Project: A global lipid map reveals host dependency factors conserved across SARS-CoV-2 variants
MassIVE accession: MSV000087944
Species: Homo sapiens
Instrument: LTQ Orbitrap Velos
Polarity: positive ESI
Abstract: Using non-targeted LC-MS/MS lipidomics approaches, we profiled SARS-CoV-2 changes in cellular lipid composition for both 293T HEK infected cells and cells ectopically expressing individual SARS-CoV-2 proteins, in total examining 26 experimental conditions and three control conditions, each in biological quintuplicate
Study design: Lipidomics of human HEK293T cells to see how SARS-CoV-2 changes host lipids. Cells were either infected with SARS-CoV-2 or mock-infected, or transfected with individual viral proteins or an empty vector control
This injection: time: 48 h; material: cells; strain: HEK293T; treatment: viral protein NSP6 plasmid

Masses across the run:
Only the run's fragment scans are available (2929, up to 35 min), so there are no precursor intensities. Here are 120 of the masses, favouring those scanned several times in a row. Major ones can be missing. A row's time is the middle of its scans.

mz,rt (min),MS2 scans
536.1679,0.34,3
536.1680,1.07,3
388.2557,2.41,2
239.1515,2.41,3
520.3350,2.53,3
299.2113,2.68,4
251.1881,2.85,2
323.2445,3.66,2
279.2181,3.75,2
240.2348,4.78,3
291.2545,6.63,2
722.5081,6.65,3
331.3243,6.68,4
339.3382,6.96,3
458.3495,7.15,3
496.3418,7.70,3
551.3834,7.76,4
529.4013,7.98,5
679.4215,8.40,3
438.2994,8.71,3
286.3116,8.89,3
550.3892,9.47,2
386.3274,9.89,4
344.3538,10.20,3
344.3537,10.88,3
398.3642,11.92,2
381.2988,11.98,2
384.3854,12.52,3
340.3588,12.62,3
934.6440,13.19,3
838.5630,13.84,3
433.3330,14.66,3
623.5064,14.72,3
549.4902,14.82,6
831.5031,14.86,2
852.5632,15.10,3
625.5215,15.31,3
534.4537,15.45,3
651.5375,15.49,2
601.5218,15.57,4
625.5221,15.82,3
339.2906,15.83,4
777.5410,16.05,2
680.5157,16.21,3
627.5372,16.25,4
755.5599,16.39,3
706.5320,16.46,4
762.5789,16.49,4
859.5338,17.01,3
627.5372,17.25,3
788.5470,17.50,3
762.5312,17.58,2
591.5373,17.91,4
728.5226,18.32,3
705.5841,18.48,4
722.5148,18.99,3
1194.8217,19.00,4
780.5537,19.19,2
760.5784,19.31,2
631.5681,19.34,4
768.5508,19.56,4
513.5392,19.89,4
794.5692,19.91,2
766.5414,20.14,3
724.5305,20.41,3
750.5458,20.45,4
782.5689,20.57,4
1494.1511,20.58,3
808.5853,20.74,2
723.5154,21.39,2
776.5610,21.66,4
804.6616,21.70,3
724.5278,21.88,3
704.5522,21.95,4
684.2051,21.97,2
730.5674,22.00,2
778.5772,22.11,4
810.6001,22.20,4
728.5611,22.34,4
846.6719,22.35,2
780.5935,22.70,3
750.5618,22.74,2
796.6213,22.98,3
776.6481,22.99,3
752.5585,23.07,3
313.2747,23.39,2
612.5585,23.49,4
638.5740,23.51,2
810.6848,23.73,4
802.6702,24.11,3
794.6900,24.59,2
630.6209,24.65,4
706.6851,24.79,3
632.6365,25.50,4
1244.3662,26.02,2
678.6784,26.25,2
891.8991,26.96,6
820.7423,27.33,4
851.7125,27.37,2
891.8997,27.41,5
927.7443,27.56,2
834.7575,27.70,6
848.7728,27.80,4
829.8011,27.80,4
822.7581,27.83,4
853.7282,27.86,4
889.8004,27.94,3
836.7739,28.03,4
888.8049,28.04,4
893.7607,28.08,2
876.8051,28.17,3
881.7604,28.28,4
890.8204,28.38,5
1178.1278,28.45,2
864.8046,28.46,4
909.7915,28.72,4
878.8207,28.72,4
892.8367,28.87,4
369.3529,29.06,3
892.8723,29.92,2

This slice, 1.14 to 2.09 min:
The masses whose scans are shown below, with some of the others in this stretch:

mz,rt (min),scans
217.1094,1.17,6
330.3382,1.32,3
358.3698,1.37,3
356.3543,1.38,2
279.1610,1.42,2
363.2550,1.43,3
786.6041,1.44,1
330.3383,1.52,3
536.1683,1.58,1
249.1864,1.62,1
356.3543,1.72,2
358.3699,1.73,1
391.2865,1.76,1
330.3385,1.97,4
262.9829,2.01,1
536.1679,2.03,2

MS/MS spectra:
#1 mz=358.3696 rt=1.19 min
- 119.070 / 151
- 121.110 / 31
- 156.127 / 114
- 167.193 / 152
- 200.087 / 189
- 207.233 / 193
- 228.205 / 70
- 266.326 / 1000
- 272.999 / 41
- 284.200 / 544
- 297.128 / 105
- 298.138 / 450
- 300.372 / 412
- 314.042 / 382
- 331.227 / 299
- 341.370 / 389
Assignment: Ion formula probably C22H48NO2+. Much of the strong signal is not assigned to this ion.

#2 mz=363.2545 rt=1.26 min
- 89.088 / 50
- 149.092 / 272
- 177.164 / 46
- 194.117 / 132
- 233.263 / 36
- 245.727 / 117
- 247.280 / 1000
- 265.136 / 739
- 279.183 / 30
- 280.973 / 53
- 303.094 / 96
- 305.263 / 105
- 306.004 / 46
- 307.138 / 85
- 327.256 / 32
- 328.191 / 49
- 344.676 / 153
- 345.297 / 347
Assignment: Ion formula probably C22H35O4+. A better scan would help confirm this. Much of the strong signal is not assigned to this ion.

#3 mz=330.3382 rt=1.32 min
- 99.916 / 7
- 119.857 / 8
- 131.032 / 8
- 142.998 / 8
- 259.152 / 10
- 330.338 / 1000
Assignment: Ion formula probably C20H44NO2+.

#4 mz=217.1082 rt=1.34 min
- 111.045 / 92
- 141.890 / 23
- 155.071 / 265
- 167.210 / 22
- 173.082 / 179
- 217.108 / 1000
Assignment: Tentative formulas, best first: C10H17O5+ 0.54. Top candidate: [M+H]+ of C10H16O5. Assuming C10H17O5+: fragments: 173.082 C8H13O4+, 155.071 C8H11O3+, 111.045 C6H7O2+.

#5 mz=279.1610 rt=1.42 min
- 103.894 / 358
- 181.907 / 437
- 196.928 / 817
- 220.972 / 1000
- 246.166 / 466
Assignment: Ion formula probably C16H23O4+. A better scan would help confirm this.

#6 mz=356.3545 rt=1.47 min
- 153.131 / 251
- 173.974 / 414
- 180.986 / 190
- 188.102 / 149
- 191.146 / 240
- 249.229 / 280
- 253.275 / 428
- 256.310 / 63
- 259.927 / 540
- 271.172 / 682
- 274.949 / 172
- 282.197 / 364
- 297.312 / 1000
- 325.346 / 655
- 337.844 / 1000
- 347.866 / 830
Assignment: Composition C22H46NO2+; not identified further. A better scan would help confirm this. Much of the strong signal is not assigned to this ion.

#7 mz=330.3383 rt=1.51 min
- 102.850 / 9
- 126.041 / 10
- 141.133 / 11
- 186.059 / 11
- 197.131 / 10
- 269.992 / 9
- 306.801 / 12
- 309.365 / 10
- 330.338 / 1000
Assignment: Ion formula probably C20H44NO2+.

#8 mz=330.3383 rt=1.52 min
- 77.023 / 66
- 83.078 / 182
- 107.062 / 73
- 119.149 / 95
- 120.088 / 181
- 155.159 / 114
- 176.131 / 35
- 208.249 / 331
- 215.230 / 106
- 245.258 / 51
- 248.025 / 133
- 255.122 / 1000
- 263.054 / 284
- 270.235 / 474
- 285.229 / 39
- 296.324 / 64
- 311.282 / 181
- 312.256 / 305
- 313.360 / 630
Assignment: Ion formula probably C20H44NO2+. Much of the strong signal is not assigned to this ion.

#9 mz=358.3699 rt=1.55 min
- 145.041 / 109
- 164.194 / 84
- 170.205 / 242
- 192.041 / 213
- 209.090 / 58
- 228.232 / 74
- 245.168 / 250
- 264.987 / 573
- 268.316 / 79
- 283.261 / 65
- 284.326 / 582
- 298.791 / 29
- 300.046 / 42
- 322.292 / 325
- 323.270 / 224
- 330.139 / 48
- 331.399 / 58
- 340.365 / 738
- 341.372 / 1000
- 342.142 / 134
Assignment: Ion formula probably C22H48NO2+. A better scan would help confirm this. Much of the strong signal is not assigned to this ion.

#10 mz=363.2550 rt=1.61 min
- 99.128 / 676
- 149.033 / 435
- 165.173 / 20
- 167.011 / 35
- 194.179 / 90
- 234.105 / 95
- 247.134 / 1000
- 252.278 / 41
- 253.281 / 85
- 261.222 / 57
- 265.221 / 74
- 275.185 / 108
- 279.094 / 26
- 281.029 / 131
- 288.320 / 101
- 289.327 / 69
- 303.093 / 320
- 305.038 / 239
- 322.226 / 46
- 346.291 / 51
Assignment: Ion formula probably C22H35O4+. A better scan would help confirm this. Much of the strong signal is not assigned to this ion.

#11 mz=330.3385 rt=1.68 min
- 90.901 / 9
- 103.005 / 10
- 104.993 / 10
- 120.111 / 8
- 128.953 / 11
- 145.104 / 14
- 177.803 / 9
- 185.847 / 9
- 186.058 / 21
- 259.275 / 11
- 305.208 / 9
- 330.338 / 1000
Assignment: Composition C20H44NO2+; not identified further. A better scan would help confirm this.

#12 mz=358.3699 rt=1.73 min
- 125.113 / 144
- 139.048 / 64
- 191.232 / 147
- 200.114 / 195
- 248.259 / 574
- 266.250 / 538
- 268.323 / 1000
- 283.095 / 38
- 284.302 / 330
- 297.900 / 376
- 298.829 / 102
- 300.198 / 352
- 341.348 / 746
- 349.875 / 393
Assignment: Ion formula probably C22H48NO2+. A better scan would help confirm this. Much of the strong signal is not assigned to this ion.

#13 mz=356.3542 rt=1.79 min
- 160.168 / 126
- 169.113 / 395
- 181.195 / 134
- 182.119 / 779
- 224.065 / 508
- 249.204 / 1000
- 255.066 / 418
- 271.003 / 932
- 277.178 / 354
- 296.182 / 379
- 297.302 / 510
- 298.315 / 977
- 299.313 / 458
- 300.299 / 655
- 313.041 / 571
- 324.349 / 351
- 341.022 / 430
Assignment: Ion formula probably C22H46NO2+. A better scan would help confirm this. Much of the strong signal is not assigned to this ion.

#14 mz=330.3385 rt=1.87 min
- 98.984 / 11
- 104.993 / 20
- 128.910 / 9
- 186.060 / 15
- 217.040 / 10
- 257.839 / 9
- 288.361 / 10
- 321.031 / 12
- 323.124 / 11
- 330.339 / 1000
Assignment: Composition C20H44NO2+; not identified further. A better scan would help confirm this.

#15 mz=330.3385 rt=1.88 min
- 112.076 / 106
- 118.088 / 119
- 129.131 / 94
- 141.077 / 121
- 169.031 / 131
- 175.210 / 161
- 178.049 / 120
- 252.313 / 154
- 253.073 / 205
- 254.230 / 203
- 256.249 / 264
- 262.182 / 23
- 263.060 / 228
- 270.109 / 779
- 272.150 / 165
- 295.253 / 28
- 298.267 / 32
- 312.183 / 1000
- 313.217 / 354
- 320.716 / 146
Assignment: Ion formula probably C20H44NO2+. A better scan would help confirm this. Much of the strong signal is not assigned to this ion.

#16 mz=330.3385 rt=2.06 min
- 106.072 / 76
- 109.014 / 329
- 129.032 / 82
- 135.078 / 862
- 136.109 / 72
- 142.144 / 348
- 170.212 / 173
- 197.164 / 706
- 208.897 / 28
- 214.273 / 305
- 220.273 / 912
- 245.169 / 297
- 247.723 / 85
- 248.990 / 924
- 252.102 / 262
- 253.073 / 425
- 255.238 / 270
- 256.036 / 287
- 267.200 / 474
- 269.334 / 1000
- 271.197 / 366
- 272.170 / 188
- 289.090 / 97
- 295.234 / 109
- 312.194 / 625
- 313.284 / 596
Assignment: Ion formula probably C20H44NO2+. A better scan would help confirm this. Much of the strong signal is not assigned to this ion.

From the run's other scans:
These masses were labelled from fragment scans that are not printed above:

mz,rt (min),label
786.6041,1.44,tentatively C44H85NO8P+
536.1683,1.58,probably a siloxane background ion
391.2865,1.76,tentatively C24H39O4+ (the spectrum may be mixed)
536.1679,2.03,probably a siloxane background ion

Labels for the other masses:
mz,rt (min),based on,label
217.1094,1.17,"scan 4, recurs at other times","no label (perhaps background, or a peak's tail)"
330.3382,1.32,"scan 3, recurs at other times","tentatively C20H44NO2+ (perhaps background, or a peak's tail)"
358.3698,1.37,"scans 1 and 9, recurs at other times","tentatively C22H48NO2+ (the spectrum may be mixed) (perhaps background, or a peak's tail)"
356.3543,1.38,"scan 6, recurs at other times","probably C22H46NO2+ (the spectrum may be mixed) (perhaps background, or a peak's tail)"
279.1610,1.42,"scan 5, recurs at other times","tentatively C16H23O4+ (perhaps background, or a peak's tail)"
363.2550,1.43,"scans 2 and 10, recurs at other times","tentatively C22H35O4+ (the spectrum may be mixed) (perhaps background, or a peak's tail)"
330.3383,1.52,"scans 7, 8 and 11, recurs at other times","tentatively C20H44NO2+ (perhaps background, or a peak's tail)"
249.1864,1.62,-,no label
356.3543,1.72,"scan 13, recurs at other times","tentatively C22H46NO2+ (the spectrum may be mixed) (perhaps background, or a peak's tail)"
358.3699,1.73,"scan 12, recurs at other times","tentatively C22H48NO2+ (the spectrum may be mixed) (perhaps background, or a peak's tail)"
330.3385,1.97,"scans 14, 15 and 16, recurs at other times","probably C20H44NO2+ (perhaps background, or a peak's tail)"
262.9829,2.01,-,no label